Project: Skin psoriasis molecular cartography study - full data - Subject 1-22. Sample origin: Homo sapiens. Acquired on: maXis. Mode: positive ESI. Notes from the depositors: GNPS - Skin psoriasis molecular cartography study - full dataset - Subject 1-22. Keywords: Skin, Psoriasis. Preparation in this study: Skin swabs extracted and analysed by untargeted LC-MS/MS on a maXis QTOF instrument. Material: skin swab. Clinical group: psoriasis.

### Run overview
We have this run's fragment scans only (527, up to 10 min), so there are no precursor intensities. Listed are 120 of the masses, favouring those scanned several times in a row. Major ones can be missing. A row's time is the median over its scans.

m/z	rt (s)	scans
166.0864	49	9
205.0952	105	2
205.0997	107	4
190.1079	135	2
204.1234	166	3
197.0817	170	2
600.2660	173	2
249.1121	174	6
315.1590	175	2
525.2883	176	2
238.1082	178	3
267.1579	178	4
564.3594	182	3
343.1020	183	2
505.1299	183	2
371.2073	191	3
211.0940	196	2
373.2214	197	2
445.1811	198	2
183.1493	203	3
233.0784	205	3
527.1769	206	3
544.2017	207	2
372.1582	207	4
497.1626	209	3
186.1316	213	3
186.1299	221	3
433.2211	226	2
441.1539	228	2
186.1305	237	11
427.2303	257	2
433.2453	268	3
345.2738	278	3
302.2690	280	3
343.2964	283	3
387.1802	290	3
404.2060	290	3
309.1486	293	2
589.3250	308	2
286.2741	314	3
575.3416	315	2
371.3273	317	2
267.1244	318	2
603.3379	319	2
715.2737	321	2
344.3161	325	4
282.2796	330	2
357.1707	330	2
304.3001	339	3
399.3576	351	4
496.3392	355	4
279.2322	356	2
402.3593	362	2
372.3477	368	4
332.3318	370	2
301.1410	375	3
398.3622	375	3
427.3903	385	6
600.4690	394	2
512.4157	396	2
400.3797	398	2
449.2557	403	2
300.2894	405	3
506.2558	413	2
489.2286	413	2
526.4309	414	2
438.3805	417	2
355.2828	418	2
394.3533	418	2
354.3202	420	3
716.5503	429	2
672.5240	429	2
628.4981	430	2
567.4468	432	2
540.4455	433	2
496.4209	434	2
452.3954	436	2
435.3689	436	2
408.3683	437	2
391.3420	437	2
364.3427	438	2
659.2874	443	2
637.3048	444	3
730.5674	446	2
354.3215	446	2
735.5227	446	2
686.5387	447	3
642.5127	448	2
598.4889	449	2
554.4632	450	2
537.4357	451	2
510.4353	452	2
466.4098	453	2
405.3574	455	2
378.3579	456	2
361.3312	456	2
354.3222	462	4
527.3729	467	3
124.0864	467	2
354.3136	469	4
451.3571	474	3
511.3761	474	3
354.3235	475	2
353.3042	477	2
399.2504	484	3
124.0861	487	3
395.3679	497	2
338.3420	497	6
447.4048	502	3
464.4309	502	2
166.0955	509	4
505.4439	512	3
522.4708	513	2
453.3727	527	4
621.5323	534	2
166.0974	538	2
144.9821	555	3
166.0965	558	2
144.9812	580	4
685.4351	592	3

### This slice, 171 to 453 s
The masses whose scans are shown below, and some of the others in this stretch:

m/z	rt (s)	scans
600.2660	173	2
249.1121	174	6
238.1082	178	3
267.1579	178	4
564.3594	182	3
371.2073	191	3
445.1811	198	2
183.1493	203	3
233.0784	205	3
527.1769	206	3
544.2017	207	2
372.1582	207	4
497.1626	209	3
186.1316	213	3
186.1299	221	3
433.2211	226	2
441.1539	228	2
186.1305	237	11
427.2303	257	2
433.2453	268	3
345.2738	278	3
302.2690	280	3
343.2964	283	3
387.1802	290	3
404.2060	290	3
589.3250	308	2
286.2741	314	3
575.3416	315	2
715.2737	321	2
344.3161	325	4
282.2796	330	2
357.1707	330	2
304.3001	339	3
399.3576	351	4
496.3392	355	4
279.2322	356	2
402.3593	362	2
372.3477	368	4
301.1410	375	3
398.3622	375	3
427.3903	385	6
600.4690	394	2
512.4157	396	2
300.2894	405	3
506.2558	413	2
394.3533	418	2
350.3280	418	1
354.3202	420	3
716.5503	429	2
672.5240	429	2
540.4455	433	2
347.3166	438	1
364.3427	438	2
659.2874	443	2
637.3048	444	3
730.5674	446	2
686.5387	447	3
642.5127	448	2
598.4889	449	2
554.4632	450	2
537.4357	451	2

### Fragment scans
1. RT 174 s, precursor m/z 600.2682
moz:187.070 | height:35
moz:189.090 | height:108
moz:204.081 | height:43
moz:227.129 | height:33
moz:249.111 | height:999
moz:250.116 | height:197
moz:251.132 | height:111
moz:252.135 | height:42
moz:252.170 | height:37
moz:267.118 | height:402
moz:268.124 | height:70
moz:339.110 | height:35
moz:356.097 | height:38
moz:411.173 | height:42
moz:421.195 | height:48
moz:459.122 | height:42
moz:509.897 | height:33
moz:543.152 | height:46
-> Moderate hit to Lyoniresinol 9'-glucoside, C1(c2cc(OC)c(O)c(OC)c2)c2c(cc(OC)c(O)c2OC)CC(CO)C1COC1OC(CO)C(O)C(O)C1O; C28H38O13 as [M+NH4]+. The formula is firmer than the structure. Could also be COc1cc(C2c3c(cc(OC)c(O)c3OC)CC(COC3OC(CO)C(O)C(O)C3O)C2CO)cc(OC)c1O. Belongs to Lignan glycosides.
Peak formulas, by exact mass: 189.090 C12H13O2+ | 204.081 C15H10N+ | 249.111 C14H17O4+ | 267.118 C21H15+

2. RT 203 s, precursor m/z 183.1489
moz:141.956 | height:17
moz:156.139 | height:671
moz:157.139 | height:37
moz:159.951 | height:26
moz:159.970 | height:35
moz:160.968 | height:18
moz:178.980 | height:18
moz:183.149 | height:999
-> Likely formula C10H18N2O ([M+H]+, ion C10H19N2O+). Confidence 0.99.
Peak formulas, by exact mass: 156.139 C9H18NO+ | 183.149 precursor

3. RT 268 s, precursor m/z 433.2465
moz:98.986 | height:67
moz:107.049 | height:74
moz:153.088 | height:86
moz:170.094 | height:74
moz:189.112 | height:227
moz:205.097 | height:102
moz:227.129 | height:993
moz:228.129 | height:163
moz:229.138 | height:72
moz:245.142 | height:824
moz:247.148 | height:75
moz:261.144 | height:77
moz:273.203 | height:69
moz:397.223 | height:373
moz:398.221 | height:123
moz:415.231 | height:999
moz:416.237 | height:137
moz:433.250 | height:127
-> Tentative composition C21H37O9+.
Peak formulas, by exact mass: 107.049 C7H7O+ | 189.112 C9H17O4+ | 227.129 C12H19O4+ | 397.223 C21H33O7+ | 415.231 C21H35O8+ | 416.237 C21H36O8+•

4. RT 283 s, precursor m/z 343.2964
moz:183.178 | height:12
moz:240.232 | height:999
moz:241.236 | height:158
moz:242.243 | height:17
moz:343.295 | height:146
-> Ion formula C19H39N2O3+; adduct and structure open. Confidence 1.00. Likely class: Carboxylic acids and derivatives.
Peak formulas, by exact mass: 240.232 C15H30NO+ | 343.295 precursor

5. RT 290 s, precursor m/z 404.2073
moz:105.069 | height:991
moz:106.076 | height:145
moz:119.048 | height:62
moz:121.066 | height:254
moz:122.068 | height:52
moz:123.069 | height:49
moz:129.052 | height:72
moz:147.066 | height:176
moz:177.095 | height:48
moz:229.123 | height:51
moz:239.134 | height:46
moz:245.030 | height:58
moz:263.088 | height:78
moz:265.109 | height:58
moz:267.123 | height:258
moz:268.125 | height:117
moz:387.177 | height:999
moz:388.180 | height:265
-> Likely formula C22H26O6 ([M+NH4]+, ion C22H30NO6+). Confidence 0.95.
Chance of each structure for C22H26O6 [M+NH4]+: Cc1ccc(C2OC3COC(c4ccc(C)cc4)OC3C(C(O)CO)O2)cc1: 0.47 | Cc1cccc(C2OC3COC(c4cccc(C)c4)OC3C(C(O)CO)O2)c1: 0.06 | Cc1ccccc1C1OC2COC(c3ccccc3C)OC2C(C(O)CO)O1: 0.05 | Cc1ccc(C2OCC(C3OC(c4ccc(C)cc4)OC3C(O)CO)O2)cc1: 0.04 | not listed: 0.38
Peak formulas, by exact mass: 105.069 C8H9+ | 121.066 C8H9O+ | 147.066 C6H11O4+ | 229.123 C15H17O2+ | 267.123 C14H19O5+ | 387.177 C22H27O6+

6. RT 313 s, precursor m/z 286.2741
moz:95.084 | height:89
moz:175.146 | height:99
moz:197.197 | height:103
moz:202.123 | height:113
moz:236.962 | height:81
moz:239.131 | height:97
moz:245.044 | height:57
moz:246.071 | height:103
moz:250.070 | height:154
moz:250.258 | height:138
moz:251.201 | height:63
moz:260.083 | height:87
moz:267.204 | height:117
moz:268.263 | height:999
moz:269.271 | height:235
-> Likely formula C17H35NO2 ([M+H]+, ion C17H36NO2+). Confidence 0.96.
Peak formulas, by exact mass: 268.263 C17H34NO+

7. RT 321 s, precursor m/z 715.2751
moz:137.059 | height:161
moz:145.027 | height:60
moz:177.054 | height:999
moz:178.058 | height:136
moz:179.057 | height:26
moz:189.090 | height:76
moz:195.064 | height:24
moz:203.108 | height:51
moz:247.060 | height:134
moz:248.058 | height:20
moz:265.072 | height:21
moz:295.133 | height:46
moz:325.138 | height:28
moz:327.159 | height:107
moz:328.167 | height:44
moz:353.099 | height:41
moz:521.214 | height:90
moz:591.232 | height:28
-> Likely COc1cc(C=CC(=O)OCC(Cc2ccc(O)c(OC)c2)C(COC(=O)C=Cc2ccc(O)c(OC)c2)Cc2ccc(O)c(OC)c2)ccc1O (C40H42O12, [M+H]+). Confidence 0.72. Likely class: Dibenzylbutane lignans.
Chance of each structure for C40H42O12 [M+H]+: COc1cc(C=CC(=O)OCC(Cc2ccc(O)c(OC)c2)C(COC(=O)C=Cc2ccc(O)c(OC)c2)Cc2ccc(O)c(OC)c2)ccc1O: 0.72 | COc1ccc(C=CC(=O)OCC(Cc2ccc(O)c(OC)c2)C(COC(=O)C=Cc2ccc(O)c(OC)c2)Cc2ccc(O)c(OC)c2)cc1O: 0.04 | not listed: 0.24
Peak formulas, by exact mass: 137.059 C8H9O2+ | 177.054 C10H9O3+ feruloyl acylium | 189.090 C12H13O2+ | 203.108 C13H15O2+ | 247.060 C13H11O5+ | 295.133 C19H19O3+ | 327.159 C20H23O4+ | 353.099 C20H17O6+

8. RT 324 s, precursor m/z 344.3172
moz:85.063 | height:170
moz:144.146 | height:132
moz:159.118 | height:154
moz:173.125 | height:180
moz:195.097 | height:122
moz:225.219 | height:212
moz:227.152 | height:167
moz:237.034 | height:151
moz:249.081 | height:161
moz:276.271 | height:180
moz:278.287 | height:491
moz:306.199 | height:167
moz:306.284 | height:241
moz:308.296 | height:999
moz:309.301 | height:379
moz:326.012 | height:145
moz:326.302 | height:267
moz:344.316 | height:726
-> Likely formula C20H41NO3 ([M+H]+, ion C20H42NO3+).

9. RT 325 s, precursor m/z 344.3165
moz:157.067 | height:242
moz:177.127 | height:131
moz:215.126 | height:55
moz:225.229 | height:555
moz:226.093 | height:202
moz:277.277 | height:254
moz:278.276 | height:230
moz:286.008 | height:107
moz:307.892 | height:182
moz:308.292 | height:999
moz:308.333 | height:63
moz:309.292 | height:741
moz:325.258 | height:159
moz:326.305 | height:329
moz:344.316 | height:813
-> Ion formula C20H42NO3+; adduct and structure open.

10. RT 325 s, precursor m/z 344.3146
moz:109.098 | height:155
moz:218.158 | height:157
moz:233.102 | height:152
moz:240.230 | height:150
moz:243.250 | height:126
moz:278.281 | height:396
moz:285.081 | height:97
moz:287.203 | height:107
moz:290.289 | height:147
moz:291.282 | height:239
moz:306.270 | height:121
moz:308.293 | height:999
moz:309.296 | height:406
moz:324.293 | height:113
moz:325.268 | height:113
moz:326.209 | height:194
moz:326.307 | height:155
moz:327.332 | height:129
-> Likely formula C20H41NO3 ([M+H]+, ion C20H42NO3+).

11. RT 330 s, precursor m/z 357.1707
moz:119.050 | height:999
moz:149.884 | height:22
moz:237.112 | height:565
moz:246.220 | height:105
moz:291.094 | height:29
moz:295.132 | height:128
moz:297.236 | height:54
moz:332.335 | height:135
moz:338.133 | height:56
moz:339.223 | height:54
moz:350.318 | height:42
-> Tentative composition C21H25O5+. Confidence 0.54.
Peak formulas, by exact mass: 119.050 C8H7O+ | 237.112 C13H17O4+ | 295.132 C19H19O3+

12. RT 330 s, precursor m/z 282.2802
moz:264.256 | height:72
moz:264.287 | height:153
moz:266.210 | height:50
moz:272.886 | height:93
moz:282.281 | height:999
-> Tentative composition C18H36NO+.

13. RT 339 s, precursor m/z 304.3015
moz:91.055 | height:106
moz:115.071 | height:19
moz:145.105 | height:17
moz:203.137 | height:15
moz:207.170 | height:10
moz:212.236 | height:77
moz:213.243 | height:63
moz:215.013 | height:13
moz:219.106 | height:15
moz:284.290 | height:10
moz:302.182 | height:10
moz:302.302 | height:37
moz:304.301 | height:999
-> Ion formula C21H38N+; adduct and structure open. A better scan would help confirm this.

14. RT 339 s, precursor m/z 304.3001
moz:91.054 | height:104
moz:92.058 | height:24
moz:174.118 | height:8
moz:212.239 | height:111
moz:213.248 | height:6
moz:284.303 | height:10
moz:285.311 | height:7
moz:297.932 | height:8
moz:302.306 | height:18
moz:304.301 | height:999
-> Ion formula C21H38N+; adduct and structure open. Confidence 0.97. Likely class: Benzene and substituted derivatives. A better scan would help confirm this.
Peak formulas, by exact mass: 91.054 C7H7+ | 212.239 C14H30N+ | 304.301 precursor

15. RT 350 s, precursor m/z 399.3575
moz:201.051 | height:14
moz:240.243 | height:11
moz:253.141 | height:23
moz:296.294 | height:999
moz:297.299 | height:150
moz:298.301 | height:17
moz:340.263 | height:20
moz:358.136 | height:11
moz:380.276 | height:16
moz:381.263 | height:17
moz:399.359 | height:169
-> Likely pendecamaine, CCCCCCCCCCCCCCCC(=O)NCCC[N+](C)(C)CC(=O)[O-] or a close isomer (C23H46N2O3, [M+H]+). Confidence 0.80. Likely class: Carboxylic acids and derivatives.
Peak formulas, by exact mass: 296.294 C19H38NO+ | 399.359 precursor

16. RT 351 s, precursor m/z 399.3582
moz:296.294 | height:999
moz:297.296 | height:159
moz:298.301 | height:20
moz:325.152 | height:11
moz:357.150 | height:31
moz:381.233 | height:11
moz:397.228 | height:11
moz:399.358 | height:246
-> Likely pendecamaine, CCCCCCCCCCCCCCCC(=O)NCCC[N+](C)(C)CC(=O)[O-] or a close isomer (C23H46N2O3, [M+H]+). Confidence 0.80. Likely class: Carboxylic acids and derivatives.
Peak formulas, by exact mass: 296.294 C19H38NO+ | 399.358 precursor

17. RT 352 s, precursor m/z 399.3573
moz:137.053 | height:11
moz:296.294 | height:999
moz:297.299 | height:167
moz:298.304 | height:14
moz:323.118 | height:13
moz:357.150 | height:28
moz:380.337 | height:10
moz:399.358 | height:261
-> Likely pendecamaine, CCCCCCCCCCCCCCCC(=O)NCCC[N+](C)(C)CC(=O)[O-] or a close isomer (C23H46N2O3, [M+H]+). Confidence 0.80. Likely class: Carboxylic acids and derivatives.
Peak formulas, by exact mass: 296.294 C19H38NO+ | 399.358 precursor

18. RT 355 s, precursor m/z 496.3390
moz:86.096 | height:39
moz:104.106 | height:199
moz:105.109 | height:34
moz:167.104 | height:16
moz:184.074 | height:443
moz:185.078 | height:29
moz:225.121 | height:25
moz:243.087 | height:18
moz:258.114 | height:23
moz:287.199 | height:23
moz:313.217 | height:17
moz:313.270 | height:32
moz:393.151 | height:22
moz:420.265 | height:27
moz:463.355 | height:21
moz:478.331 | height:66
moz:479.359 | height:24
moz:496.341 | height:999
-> lysophosphatidylcholine; LPC 16:0; C24H50NO7P; [M+H]+. The spectrum gives chain length, not branching or attachment site.
Peak formulas, by exact mass: 86.096 C5H12N+ | 104.106 C5H14NO+ | 478.331 C24H49NO6P+ | 496.341 precursor

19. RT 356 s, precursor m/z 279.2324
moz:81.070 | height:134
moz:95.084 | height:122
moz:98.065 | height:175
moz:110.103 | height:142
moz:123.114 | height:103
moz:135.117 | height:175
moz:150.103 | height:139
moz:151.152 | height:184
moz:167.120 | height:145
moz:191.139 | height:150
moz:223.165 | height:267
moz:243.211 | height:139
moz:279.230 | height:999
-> Ion formula C18H31O2+; adduct and structure open. A better scan would help confirm this.

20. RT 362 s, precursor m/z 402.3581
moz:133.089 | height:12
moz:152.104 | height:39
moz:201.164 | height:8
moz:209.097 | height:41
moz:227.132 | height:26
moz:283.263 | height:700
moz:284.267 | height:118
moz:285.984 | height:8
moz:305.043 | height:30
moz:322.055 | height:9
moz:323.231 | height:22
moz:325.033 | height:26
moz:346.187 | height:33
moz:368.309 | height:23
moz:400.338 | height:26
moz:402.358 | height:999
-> Tentative composition C23H48NO4+. Confidence 0.66.
Peak formulas, by exact mass: 283.263 C18H35O2+ | 402.358 precursor

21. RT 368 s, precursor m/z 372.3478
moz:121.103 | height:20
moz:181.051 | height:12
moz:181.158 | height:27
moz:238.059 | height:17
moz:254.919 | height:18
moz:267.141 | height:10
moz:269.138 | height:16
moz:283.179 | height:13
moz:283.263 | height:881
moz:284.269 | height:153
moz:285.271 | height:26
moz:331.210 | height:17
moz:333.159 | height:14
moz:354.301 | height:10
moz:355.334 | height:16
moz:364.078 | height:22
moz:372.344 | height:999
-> Ion formula C22H46NO3+; adduct and structure open. Confidence 0.98.
Peak formulas, by exact mass: 283.263 C18H35O2+ | 372.344 precursor

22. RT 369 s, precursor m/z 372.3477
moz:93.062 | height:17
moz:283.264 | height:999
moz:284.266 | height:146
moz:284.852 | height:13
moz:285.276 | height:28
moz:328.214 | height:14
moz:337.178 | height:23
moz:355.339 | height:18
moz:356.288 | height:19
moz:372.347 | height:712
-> Ion formula C22H46NO3+; adduct and structure open. A better scan would help confirm this. Confidence 0.97.
Peak formulas, by exact mass: 283.264 C18H35O2+ | 372.347 precursor

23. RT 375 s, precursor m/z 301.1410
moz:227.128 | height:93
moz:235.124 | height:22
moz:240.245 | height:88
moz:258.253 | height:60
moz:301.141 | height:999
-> Tentative composition C16H22NaO4+.

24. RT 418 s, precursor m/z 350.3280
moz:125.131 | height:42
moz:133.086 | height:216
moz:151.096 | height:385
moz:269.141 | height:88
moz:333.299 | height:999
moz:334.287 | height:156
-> Likely formula C19H40O4 ([M+NH4]+, ion C19H44NO4+). Confidence 0.95. Likely class: Organooxygen compounds.
Chance of each structure for C19H40O4 [M+NH4]+: 2-[2-(2-tridecoxyethoxy)ethoxy]ethanol, CCCCCCCCCCCCCOCCOCCOCCO: 0.50 | 2-[2-[2-(11-methyldodecoxy)ethoxy]ethoxy]ethanol, CC(C)CCCCCCCCCCOCCOCCOCCO: 0.08 | not listed: 0.42
Peak formulas, by exact mass: 151.096 C6H15O4+ | 333.299 C19H41O4+

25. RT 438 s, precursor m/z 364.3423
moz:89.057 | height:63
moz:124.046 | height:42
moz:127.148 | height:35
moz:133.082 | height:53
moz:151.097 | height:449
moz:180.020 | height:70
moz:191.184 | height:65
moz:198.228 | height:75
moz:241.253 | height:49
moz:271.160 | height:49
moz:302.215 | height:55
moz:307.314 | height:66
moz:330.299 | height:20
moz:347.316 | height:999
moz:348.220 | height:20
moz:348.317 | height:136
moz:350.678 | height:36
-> Ion formula C20H46NO4+; adduct and structure open. This ion alone may not settle the call. Confidence 0.96.
Peak formulas, by exact mass: 151.097 C6H15O4+ | 347.316 C20H43O4+

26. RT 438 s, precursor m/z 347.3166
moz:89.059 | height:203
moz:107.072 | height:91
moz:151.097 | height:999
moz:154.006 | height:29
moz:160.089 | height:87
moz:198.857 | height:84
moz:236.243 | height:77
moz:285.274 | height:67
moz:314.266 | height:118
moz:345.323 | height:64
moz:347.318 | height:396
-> Tentatively 2-[2-(2-tetradecoxyethoxy)ethoxy]ethanol, CCCCCCCCCCCCCCOCCOCCOCCO or a related isomer (C20H42O4, [M+H]+). Confidence 0.57. Likely class: Organooxygen compounds.
Peak formulas, by exact mass: 151.097 C6H15O4+ | 347.318 precursor

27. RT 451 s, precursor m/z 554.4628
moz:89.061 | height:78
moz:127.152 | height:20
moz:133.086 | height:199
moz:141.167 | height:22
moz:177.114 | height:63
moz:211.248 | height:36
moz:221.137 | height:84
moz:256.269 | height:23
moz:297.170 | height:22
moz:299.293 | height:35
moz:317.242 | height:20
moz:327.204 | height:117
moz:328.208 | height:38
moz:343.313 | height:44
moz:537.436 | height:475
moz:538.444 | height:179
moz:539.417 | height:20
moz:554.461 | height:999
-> Ion formula C29H64NO8+; adduct and structure open. This ion alone may not settle the call. Confidence 0.93.
Peak formulas, by exact mass: 299.293 C19H39O2+ | 537.436 C29H61O8+ | 554.461 precursor

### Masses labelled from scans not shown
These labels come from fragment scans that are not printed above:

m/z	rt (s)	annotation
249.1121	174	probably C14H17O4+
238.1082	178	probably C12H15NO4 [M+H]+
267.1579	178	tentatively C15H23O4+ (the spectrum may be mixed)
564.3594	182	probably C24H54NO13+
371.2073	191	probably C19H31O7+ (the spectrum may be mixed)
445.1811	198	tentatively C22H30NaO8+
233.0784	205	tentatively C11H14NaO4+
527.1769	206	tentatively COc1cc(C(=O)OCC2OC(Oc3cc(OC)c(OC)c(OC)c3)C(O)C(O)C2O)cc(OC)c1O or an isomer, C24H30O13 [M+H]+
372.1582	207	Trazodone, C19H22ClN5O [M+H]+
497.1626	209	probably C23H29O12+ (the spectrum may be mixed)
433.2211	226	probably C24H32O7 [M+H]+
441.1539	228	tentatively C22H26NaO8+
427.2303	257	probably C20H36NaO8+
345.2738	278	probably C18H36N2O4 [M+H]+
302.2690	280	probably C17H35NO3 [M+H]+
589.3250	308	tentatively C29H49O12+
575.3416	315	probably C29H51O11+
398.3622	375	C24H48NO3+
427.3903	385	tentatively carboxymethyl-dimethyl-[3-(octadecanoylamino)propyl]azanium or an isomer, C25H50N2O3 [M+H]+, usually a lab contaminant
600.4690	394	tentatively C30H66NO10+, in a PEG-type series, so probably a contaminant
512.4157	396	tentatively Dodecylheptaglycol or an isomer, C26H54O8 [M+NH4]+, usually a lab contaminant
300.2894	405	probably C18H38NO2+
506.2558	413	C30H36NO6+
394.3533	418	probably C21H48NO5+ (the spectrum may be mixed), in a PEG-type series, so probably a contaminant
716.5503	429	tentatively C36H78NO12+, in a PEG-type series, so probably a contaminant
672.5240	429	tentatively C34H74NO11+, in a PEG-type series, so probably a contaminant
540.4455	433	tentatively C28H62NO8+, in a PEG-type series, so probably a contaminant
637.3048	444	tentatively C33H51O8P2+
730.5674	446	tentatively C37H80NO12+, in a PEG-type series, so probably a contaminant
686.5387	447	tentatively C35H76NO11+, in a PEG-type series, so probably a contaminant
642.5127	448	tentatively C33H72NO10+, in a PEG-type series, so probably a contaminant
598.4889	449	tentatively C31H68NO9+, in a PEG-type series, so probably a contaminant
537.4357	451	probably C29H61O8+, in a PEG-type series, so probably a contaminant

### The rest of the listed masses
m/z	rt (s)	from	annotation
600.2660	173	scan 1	tentatively Lyoniresinol 9'-glucoside or an isomer, C28H38O13 [M+NH4]+
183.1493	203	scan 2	probably C10H18N2O [M+H]+
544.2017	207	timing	probably [M+NH4]+ of the molecule that gives 527.1769 (C24H30O13)
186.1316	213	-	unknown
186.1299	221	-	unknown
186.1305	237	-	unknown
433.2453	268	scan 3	tentatively C21H37O9+
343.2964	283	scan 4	C19H39N2O3+
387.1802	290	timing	probably [M+H]+ of the molecule that gives 404.2060 (C22H26O6)
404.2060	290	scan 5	probably C22H26O6 [M+NH4]+
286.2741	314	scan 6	probably C17H35NO2 [M+H]+
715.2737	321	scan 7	likely COc1cc(C=CC(=O)OCC(Cc2ccc(O)c(OC)c2)C(COC(=O)C=Cc2ccc(O)c(OC)c2)Cc2ccc(O)c(OC)c2)ccc1O, C40H42O12 [M+H]+
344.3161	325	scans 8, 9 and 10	probably C20H41NO3 [M+H]+
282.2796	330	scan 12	tentatively C18H36NO+
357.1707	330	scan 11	tentatively C21H25O5+
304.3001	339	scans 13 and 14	probably C21H38N+
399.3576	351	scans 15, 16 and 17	likely pendecamaine or an isomer, C23H46N2O3 [M+H]+, usually a lab contaminant
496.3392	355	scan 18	LPC 16:0, C24H50NO7P [M+H]+
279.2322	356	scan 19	probably C18H31O2+
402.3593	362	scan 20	tentatively C23H48NO4+
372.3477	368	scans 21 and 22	C22H46NO3+
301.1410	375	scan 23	tentatively C16H22NaO4+
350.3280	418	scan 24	probably C19H40O4 [M+NH4]+, in a PEG-type series, so probably a contaminant
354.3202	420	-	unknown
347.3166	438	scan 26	tentatively 2-[2-(2-tetradecoxyethoxy)ethoxy]ethanol or an isomer, C20H42O4 [M+H]+, usually a lab contaminant
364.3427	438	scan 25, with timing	probably [M+NH4]+ of the molecule that gives 347.3166 (tentatively 2-[2-(2-tetradecoxyethoxy)ethoxy]ethanol or an isomer), usually a lab contaminant
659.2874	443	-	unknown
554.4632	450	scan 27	probably C29H64NO8+, in a PEG-type series, so probably a contaminant

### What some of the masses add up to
- At 206 s, 2 masses probably come from one molecule, tentatively COc1cc(C(=O)OCC2OC(Oc3cc(OC)c(OC)c(OC)c3)C(O)C(O)C2O)cc(OC)c1O or an isomer (C24H30O13): 527.1769 [M+H]+ and 544.2017 [M+NH4]+.
- At 290 s, 2 masses probably come from one molecule, C22H26O6: 404.2060 [M+NH4]+ and 387.1802 [M+H]+.
- At 438 s, 2 masses probably come from one molecule, tentatively 2-[2-(2-tetradecoxyethoxy)ethoxy]ethanol or an isomer (C20H42O4), usually a lab contaminant: 347.3166 [M+H]+ and 364.3427 [M+NH4]+.